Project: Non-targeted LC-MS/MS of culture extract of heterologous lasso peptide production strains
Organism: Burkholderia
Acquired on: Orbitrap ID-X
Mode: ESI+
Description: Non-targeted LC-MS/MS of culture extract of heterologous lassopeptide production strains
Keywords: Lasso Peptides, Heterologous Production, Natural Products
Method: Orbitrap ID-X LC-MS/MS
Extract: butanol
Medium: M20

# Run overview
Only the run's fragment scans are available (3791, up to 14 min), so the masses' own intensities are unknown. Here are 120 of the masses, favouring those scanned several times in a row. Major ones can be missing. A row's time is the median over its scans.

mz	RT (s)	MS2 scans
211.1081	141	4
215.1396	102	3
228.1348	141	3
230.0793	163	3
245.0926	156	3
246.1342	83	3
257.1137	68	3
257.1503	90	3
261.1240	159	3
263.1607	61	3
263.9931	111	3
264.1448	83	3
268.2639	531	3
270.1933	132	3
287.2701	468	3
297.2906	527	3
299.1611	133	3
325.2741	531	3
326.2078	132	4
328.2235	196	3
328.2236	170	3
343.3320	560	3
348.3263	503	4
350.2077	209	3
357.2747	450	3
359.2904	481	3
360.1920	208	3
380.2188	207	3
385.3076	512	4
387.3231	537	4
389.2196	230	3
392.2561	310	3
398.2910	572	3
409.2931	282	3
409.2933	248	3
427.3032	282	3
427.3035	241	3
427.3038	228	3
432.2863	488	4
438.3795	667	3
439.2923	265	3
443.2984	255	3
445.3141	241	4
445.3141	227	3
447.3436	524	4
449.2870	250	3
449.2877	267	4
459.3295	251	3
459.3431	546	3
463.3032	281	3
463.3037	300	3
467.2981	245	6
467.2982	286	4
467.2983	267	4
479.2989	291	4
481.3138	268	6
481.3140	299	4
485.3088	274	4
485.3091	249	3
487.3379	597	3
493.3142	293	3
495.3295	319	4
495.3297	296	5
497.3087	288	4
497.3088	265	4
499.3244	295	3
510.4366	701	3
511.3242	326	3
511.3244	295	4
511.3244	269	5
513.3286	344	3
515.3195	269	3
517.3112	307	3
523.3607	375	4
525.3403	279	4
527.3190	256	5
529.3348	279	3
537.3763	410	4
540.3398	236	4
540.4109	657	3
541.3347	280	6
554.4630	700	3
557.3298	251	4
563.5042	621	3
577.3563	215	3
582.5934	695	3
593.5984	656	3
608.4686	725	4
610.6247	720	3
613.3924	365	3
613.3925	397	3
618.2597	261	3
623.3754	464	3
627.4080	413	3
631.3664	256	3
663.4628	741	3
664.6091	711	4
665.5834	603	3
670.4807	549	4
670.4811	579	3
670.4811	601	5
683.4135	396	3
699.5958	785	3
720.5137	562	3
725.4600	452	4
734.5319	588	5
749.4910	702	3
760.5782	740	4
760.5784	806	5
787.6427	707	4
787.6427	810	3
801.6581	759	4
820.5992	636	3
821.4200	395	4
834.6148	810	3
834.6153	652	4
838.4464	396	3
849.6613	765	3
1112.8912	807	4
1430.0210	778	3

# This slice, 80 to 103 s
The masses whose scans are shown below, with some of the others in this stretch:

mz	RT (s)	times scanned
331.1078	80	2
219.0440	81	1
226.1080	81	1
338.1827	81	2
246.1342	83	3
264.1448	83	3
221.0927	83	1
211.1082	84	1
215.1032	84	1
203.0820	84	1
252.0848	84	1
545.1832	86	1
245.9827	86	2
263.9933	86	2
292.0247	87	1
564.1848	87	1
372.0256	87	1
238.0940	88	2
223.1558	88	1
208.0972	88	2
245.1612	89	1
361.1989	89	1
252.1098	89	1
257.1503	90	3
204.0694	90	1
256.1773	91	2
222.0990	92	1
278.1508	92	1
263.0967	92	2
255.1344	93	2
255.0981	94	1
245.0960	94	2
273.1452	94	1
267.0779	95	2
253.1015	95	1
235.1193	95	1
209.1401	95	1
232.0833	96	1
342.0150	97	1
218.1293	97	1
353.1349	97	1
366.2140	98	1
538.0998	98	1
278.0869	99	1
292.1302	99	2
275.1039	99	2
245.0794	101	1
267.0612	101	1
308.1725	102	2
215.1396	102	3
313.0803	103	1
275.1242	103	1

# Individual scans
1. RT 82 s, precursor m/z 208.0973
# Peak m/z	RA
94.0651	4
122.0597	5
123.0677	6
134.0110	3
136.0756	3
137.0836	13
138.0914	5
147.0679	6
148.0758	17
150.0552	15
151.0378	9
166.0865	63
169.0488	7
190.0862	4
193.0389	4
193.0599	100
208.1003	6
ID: Ion formula C11H14NO3+; adduct and structure open.
Peak formulas, by exact mass:
- 122.0597 = C7H8NO+ loss of C4H6O2
- 137.0836 = C8H11NO+•
- 138.0914 = C8H12NO+ loss of C3H2O2
- 148.0758 = C9H10NO+ loss of C2H4O2
- 150.0552 = C8H8NO2+ loss of C3H6O
- 166.0865 = C9H12NO2+ loss of C2H2O

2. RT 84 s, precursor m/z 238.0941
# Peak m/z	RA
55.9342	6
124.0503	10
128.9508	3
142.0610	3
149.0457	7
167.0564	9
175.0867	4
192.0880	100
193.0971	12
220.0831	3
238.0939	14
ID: Likely formula C9H11N5O3 ([M+H]+, ion C9H12N5O3+).
Peak formulas, by exact mass:
- 124.0503 = C5H6N3O+
- 149.0457 = C6H5N4O+ loss of C3H7NO2
- 167.0564 = C6H7N4O2+ loss of C3H5NO
- 192.0880 = C8H10N5O+ loss of CH2O2
- 238.0939 = C9H12N5O3+ precursor

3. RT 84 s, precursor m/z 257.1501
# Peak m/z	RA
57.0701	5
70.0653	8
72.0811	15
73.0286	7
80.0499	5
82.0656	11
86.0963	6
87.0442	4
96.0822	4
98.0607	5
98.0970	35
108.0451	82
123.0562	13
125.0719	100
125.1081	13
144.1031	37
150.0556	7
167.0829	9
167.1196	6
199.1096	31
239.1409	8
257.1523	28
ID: Ion formula probably C12H21N2O4+. This scan alone may not settle the call.
Peak formulas, by exact mass:
- 57.0701 = C4H9+
- 70.0653 = C4H8N+
- 72.0811 = C4H10N+
- 73.0286 = C3H5O2+
- 80.0499 = C5H6N+
- 82.0656 = C5H8N+
- 86.0963 = C5H12N+
- 87.0442 = C4H7O2+
- 98.0607 = C5H8NO+
- 98.0970 = C6H12N+
- 108.0451 = C6H6NO+
- 123.0562 = C6H7N2O+
- 125.0719 = C6H9N2O+
- 125.1081 = C7H13N2+
- 257.1523 = C12H21N2O4+ precursor

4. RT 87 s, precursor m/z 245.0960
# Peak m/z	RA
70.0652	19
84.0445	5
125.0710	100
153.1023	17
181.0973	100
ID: Likely formula C10H16N2O3S ([M+H]+, ion C10H17N2O3S+).
Possible structures for C10H16N2O3S [M+H]+ (probability):
- Cyclo(L-Pro-OMet), C[S+]([O-])CCC1NC(=O)C2CCCN2C1=O (0.49)
- none of these (0.51)
Peak formulas, by exact mass:
- 70.0652 = C4H8N+
- 84.0445 = C4H6NO+
- 125.0710 = C6H9N2O+
- 153.1023 = C8H13N2O+ loss of C2H4O2S
- 181.0973 = C9H13N2O2+ loss of CH4OS

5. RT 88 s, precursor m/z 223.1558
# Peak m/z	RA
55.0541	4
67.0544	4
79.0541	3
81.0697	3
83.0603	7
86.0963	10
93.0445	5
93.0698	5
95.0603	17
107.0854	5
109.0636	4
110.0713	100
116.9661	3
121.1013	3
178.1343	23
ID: [M+H]+ of C11H18N4O; a weak lead is 2-amino-N-cyclopentyl-3-(1H-imidazol-5-yl)propanamide, NC(Cc1cnc[nH]1)C(=O)NC1CCCC1 or something close to it. Class: Carboxylic acids and derivatives.
Possible structures for C11H18N4O [M+H]+ (probability):
- 2-amino-N-cyclopentyl-3-(1H-imidazol-5-yl)propanamide, NC(Cc1cnc[nH]1)C(=O)NC1CCCC1 (0.16)
- 2-(cyclopentylamino)-3-(1H-imidazol-5-yl)propanamide, NC(=O)C(Cc1cnc[nH]1)NC1CCCC1 (0.11)
- 2-amino-3-(1H-imidazol-5-yl)-1-piperidin-1-ylpropan-1-one, NC(Cc1cnc[nH]1)C(=O)N1CCCCC1 (0.05)
- none of these (0.68)
Peak formulas, by exact mass:
- 55.0541 = C4H7+
- 83.0603 = C4H7N2+
- 86.0963 = C5H12N+
- 93.0445 = C5H5N2+
- 93.0698 = C7H9+
- 95.0603 = C5H7N2+
- 107.0854 = C8H11+
- 110.0713 = C5H8N3+
- 178.1343 = C10H16N3+ loss of CH3NO

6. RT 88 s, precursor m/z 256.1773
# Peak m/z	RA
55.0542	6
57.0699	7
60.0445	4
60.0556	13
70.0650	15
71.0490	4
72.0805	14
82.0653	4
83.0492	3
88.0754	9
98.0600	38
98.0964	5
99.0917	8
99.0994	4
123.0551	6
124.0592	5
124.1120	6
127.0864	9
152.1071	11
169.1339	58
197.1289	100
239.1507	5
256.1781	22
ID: Likely formula C11H21N5O2 ([M+H]+, ion C11H22N5O2+). Class: Carboxylic acids and derivatives.
Possible structures for C11H21N5O2 [M+H]+ (probability):
- CC(C)C1NC(=O)C(CCCNC(=N)N)NC1=O (in silico) (0.20)
- none of these (0.80)
Peak formulas, by exact mass:
- 55.0542 = C4H7+
- 57.0699 = C4H9+
- 70.0650 = C4H8N+
- 72.0805 = C4H10N+
- 82.0653 = C5H8N+
- 88.0754 = C4H10NO+
- 98.0600 = C5H8NO+
- 98.0964 = C6H12N+
- 99.0917 = C5H11N2+
- 123.0551 = C6H7N2O+
- 124.1120 = C8H14N+
- 127.0864 = C6H11N2O+
- 152.1071 = C9H14NO+
- 169.1339 = C9H17N2O+ loss of C2H5N3O
- 197.1289 = C10H17N2O2+ loss of CH5N3
- 239.1507 = C11H19N4O2+ loss of NH3
- 256.1781 = C11H22N5O2+ precursor

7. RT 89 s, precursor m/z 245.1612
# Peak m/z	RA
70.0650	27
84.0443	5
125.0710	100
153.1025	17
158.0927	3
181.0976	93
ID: Likely formula C10H20N4O3 ([M+H]+, ion C10H21N4O3+). Class: Carboxylic acids and derivatives.
Peak formulas, by exact mass:
- 70.0650 = C4H8N+
- 84.0443 = C4H6NO+
- 125.0710 = C6H9N2O+
- 153.1025 = C8H13N2O+ loss of C2H8N2O2
- 181.0976 = C9H13N2O2+

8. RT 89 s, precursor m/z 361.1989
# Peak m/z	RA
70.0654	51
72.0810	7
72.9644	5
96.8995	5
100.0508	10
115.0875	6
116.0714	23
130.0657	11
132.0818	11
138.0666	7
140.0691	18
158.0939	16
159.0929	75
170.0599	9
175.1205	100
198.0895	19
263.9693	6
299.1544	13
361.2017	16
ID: [M+H]+ of C17H24N6O3; a weak lead is tryptophylarginine, NC(N)=NCCCC(NC(=O)C(N)Cc1c[nH]c2ccccc12)C(=O)O or something close to it. Class: Carboxylic acids and derivatives.
Peak formulas, by exact mass:
- 70.0654 = C4H8N+
- 72.0810 = C4H10N+
- 100.0508 = C3H6N3O+
- 115.0875 = C5H11N2O+
- 116.0714 = C5H10NO2+
- 130.0657 = C9H8N+
- 138.0666 = C6H8N3O+
- 140.0691 = C5H8N4O+•
- 170.0599 = C11H8NO+
- 198.0895 = C11H10N4+•
- 361.2017 = C17H25N6O3+ precursor

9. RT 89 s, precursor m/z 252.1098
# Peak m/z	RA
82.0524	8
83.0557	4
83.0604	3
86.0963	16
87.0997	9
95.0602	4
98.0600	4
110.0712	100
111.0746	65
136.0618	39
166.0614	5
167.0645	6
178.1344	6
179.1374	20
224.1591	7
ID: Likely formula C10H13N5O3 ([M+H]+, ion C10H14N5O3+).
Peak formulas, by exact mass:
- 95.0602 = C5H7N2+
- 110.0712 = C5H8N3+
- 136.0618 = C5H6N5+
- 166.0614 = C7H8N3O2+ loss of C3H6N2O

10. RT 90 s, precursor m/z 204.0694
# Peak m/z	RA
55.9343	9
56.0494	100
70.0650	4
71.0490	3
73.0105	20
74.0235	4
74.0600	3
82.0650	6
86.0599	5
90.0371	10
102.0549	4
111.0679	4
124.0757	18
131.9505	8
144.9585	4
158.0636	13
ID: Ion formula C8H14NO3S+; adduct and structure open. Class: Carboxylic acids and derivatives.
Peak formulas, by exact mass:
- 56.0494 = C3H6N+
- 73.0105 = C3H5S+
- 74.0235 = C2H4NO2+
- 82.0650 = C5H8N+
- 86.0599 = C4H8NO+
- 90.0371 = C3H8NS+
- 102.0549 = C4H8NO2+
- 124.0757 = C7H10NO+ loss of CH4O2S
- 158.0636 = C7H12NOS+ loss of CH2O2

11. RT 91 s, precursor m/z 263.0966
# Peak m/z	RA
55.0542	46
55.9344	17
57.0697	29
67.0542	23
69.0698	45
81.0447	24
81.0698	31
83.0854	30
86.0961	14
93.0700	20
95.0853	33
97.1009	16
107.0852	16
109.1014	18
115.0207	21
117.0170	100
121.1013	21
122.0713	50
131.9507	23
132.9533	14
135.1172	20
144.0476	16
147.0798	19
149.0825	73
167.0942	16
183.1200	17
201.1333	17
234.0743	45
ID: Ion formula probably C12H15N4OS+. This scan alone may not settle the call.
Peak formulas, by exact mass:
- 55.0542 = C4H7+
- 57.0697 = C4H9+
- 67.0542 = C5H7+
- 69.0698 = C5H9+
- 81.0447 = C4H5N2+
- 81.0698 = C6H9+
- 83.0854 = C6H11+
- 93.0700 = C7H9+
- 95.0853 = C7H11+
- 107.0852 = C8H11+
- 109.1014 = C8H13+
- 115.0207 = C5H7OS+
- 121.1013 = C9H13+
- 122.0713 = C6H8N3+
- 135.1172 = C10H15+
- 144.0476 = C6H10NOS+
- 147.0798 = C10H11O+
- 149.0825 = C7H9N4+

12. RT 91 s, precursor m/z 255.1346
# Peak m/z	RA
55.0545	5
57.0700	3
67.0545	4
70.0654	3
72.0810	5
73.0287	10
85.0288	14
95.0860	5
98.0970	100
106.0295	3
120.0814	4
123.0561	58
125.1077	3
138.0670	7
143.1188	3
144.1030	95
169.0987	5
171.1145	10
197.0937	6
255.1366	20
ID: Ion formula C12H19N2O4+; adduct and structure open. Class: Carboxylic acids and derivatives.
Peak formulas, by exact mass:
- 55.0545 = C4H7+
- 72.0810 = C4H10N+
- 73.0287 = C3H5O2+
- 85.0288 = C4H5O2+
- 95.0860 = C7H11+
- 98.0970 = C6H12N+
- 120.0814 = C8H10N+
- 123.0561 = C6H7N2O+
- 255.1366 = C12H19N2O4+ precursor

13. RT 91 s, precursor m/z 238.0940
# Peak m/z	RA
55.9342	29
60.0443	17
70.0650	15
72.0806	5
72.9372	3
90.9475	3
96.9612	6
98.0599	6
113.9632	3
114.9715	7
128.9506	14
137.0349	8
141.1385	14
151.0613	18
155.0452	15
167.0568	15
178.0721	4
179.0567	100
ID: Likely formula C9H11N5O3 ([M+H]+, ion C9H12N5O3+).
Peak formulas, by exact mass:
- 60.0443 = C2H6NO+
- 70.0650 = C4H8N+
- 98.0599 = C5H8NO+
- 137.0349 = C6H5N2O2+
- 151.0613 = C6H7N4O+ loss of C3H5NO2
- 155.0452 = C6H7N2O3+ loss of C3H5N3
- 167.0568 = C6H7N4O2+ loss of C3H5NO
- 178.0721 = C7H8N5O+ loss of C2H4O2
- 179.0567 = C7H7N4O2+ loss of C2H5NO

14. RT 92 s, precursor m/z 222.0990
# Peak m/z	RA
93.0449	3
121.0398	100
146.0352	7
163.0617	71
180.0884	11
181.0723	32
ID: Ion formula C9H12N5O2+; adduct and structure open.
Peak formulas, by exact mass:
- 121.0398 = C6H5N2O+
- 146.0352 = C7H4N3O+ loss of C2H8N2O
- 163.0617 = C7H7N4O+ loss of C2H5NO
- 180.0884 = C7H10N5O+ loss of C2H2O
- 181.0723 = C7H9N4O2+ loss of C2H3N

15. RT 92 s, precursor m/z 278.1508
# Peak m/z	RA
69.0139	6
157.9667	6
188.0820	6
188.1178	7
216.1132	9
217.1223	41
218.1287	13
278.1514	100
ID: Precursor loses C2H4O2 to 218.1287. Formula candidates: C14H20N3O3+, score 0.76. The first would be C14H19N3O3 as [M+H]+. Under C14H20N3O3+: peaks explained: 218.1287 C12H16N3O+, 216.1132 C12H14N3O+, 188.1178 C11H14N3+, 188.0820 C10H10N3O+.

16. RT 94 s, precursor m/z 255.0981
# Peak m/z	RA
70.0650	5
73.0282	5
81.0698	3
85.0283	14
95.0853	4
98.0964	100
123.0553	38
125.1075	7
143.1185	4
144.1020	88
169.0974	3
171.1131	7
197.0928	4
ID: [M]+ of C11H15N2O5; a weak lead is Nicotinamide riboside, NC(=O)c1ccc[n+](C2OC(CO)C(O)C2O)c1 or something close to it.
Possible structures for C11H15N2O5 [M]+ (probability):
- Nicotinamide riboside, NC(=O)c1ccc[n+](C2OC(CO)C(O)C2O)c1 (0.43)
- NC(=O)c1ccc[n+](C2(CO)OCC(O)C2O)c1 (0.08)
- none of these (0.49)
Peak formulas, by exact mass:
- 70.0650 = C4H8N+
- 73.0282 = C3H5O2+
- 85.0283 = C4H5O2+
- 98.0964 = C6H12N+
- 123.0553 = C6H7N2O+
- 125.1075 = C7H13N2+
- 171.1131 = C8H15N2O2+ loss of C3O3

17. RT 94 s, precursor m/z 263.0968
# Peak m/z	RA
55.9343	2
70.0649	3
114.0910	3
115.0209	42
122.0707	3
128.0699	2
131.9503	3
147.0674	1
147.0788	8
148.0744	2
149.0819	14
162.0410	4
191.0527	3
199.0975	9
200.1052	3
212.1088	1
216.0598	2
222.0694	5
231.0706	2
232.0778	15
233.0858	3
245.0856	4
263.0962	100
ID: Ion formula C12H15N4OS+; adduct and structure open. Class: Diazines.
Peak formulas, by exact mass:
- 70.0649 = C4H8N+
- 114.0910 = C6H12NO+
- 115.0209 = C5H7OS+
- 122.0707 = C6H8N3+
- 147.0788 = C8H9N3+•
- 149.0819 = C7H9N4+
- 199.0975 = C11H11N4+ loss of CH4OS
- 216.0598 = C11H10N3S+ loss of CH5NO
- 222.0694 = C10H12N3OS+ loss of C2H3N
- 231.0706 = C11H11N4S+ loss of CH4O
- 232.0778 = C11H12N4S+•
- 233.0858 = C11H13N4S+ loss of CH2O
- 245.0856 = C12H13N4S+ loss of H2O
- 263.0962 = C12H15N4OS+ precursor

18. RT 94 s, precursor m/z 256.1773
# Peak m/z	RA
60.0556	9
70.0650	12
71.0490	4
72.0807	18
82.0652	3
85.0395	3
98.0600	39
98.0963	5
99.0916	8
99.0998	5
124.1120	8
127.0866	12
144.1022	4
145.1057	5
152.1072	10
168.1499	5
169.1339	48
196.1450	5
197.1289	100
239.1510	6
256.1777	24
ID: Likely formula C11H21N5O2 ([M+H]+, ion C11H22N5O2+). Class: Carboxylic acids and derivatives.
Possible structures for C11H21N5O2 [M+H]+ (probability):
- CC(C)C1NC(=O)C(CCCNC(=N)N)NC1=O (in silico) (0.20)
- none of these (0.80)
Peak formulas, by exact mass:
- 70.0650 = C4H8N+
- 71.0490 = C4H7O+
- 72.0807 = C4H10N+
- 98.0600 = C5H8NO+
- 98.0963 = C6H12N+
- 99.0916 = C5H11N2+
- 124.1120 = C8H14N+
- 127.0866 = C6H11N2O+
- 152.1072 = C9H14NO+
- 168.1499 = C9H18N3+ loss of C2H4N2O2
- 169.1339 = C9H17N2O+ loss of C2H5N3O
- 196.1450 = C10H18N3O+ loss of CH4N2O
- 197.1289 = C10H17N2O2+ loss of CH5N3
- 239.1510 = C11H19N4O2+ loss of NH3
- 256.1777 = C11H22N5O2+ precursor

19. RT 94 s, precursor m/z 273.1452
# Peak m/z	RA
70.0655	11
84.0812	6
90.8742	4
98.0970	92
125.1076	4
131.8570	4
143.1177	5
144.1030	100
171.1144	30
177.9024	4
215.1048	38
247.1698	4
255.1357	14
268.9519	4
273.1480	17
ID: Precursor loses C5H7NO3 to 144.1030, C8H13NO5 to 70.0655. Low-mass fragments fit 98.0970 C6H12N+, 84.0812 C5H10N+, 70.0655 C4H8N+.

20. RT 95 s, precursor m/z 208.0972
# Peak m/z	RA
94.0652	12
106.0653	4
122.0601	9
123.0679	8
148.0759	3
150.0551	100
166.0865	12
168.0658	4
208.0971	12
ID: Ion formula C11H14NO3+; adduct and structure open. May be an in-source fragment.
Peak formulas, by exact mass:
- 94.0652 = C6H8N+
- 106.0653 = C7H8N+
- 122.0601 = C7H8NO+ loss of C4H6O2
- 150.0551 = C8H8NO2+ loss of C3H6O
- 166.0865 = C9H12NO2+ loss of C2H2O
- 208.0971 = C11H14NO3+ precursor

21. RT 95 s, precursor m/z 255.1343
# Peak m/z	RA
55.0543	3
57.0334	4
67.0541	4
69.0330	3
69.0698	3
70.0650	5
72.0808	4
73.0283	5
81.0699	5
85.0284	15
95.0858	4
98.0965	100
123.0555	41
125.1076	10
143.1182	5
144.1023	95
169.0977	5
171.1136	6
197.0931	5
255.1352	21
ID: Ion formula C12H19N2O4+; adduct and structure open. Class: Carboxylic acids and derivatives.
Peak formulas, by exact mass:
- 67.0541 = C5H7+
- 70.0650 = C4H8N+
- 72.0808 = C4H10N+
- 73.0283 = C3H5O2+
- 81.0699 = C6H9+
- 85.0284 = C4H5O2+
- 98.0965 = C6H12N+
- 123.0555 = C6H7N2O+
- 125.1076 = C7H13N2+
- 143.1182 = C7H15N2O+
- 144.1023 = C7H14NO2+
- 169.0977 = C8H13N2O2+ loss of C4H6O2
- 171.1136 = C8H15N2O2+ loss of C4H4O2
- 197.0931 = C9H13N2O3+ loss of C3H6O
- 255.1352 = C12H19N2O4+ precursor

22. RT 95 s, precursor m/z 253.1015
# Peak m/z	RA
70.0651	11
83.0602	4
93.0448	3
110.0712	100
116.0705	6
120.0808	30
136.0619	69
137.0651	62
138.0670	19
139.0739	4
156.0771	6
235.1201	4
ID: Low-mass fragments fit 120.0808 C8H10N+, 116.0705 C5H10NO2+, 70.0651 C4H8N+.

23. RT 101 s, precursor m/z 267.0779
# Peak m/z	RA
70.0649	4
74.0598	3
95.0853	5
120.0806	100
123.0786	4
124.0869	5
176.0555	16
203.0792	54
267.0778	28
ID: This mass peaks at the same time as that of scan 4, and together they fit one molecule, C10H16N2O3S, as [M+H]+ there and [M+Na]+ here. [M+Na]+ of C10H16N2O3S; a weak lead is Cyclo(L-Pro-OMet), C[S+]([O-])CCC1NC(=O)C2CCCN2C1=O or something close to it. Class: Carboxylic acids and derivatives. Another ion of the same compound would help confirm this.
Peak formulas, by exact mass:
- 70.0649 = C4H8N+
- 95.0853 = C7H11+
- 120.0806 = C8H10N+
- 123.0786 = C6H12NaO+
- 176.0555 = C7H9N2NaO2+•
- 203.0792 = C9H12N2NaO2+ loss of CH4OS
- 267.0778 = C10H16N2NaO3S+ precursor

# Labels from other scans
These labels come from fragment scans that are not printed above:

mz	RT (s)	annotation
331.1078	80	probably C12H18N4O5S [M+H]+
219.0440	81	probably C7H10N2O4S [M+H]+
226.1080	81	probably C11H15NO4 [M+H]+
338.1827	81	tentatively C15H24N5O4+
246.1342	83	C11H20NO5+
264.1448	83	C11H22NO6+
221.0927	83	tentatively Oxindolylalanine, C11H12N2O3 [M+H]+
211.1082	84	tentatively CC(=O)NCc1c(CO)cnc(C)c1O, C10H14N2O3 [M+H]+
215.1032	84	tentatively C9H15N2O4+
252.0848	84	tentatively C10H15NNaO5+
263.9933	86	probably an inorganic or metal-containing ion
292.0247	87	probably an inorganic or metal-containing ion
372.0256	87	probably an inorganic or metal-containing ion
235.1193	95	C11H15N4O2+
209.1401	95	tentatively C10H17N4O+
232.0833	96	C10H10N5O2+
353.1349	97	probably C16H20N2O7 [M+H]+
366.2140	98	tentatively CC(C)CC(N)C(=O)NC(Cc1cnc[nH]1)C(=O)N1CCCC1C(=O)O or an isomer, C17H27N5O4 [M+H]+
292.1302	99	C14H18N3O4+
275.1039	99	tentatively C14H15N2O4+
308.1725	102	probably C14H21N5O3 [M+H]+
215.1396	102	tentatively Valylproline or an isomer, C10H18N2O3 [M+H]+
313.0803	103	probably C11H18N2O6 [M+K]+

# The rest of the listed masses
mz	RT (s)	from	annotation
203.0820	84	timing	probably [M+H-H2O]+ of the molecule that gives 221.0927 (tentatively Oxindolylalanine)
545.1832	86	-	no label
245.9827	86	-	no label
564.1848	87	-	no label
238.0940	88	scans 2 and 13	probably C9H11N5O3 [M+H]+
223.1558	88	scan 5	tentatively 2-amino-N-cyclopentyl-3-(1H-imidazol-5-yl)propanamide or an isomer, C11H18N4O [M+H]+
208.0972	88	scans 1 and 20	C11H14NO3+
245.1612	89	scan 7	probably C10H20N4O3 [M+H]+
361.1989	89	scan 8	tentatively tryptophylarginine or an isomer, C17H24N6O3 [M+H]+
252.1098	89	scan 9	probably C10H13N5O3 [M+H]+
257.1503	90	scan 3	tentatively C12H21N2O4+
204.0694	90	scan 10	C8H14NO3S+
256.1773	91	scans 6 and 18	probably C11H21N5O2 [M+H]+
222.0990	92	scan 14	C9H12N5O2+
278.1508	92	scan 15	no label
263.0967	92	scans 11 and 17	tentatively C12H15N4OS+
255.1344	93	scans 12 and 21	C12H19N2O4+
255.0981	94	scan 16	tentatively Nicotinamide riboside or an isomer, C11H15N2O5 [M]+
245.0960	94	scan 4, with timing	probably [M+H]+ of the molecule that gives 267.0779 (tentatively Cyclo(L-Pro-OMet) or an isomer)
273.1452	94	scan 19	no label
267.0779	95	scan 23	tentatively Cyclo(L-Pro-OMet) or an isomer, C10H16N2O3S [M+Na]+
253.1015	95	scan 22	no label
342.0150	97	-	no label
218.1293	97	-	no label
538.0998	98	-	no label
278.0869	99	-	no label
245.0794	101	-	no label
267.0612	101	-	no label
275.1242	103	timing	probably [M+H]+ of the molecule that gives 313.0803 (C11H18N2O6)

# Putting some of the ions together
- At 83 s, 2 masses probably come from one molecule, tentatively Oxindolylalanine (C11H12N2O3): 221.0927 [M+H]+ and 203.0820 [M+H-H2O]+.
- At 95 s, 2 masses probably come from one molecule, tentatively Cyclo(L-Pro-OMet) or an isomer (C10H16N2O3S): 267.0779 [M+Na]+ and 245.0960 [M+H]+.
- At 103 s, 2 masses probably come from one molecule, C11H18N2O6: 313.0803 [M+K]+ and 275.1242 [M+H]+.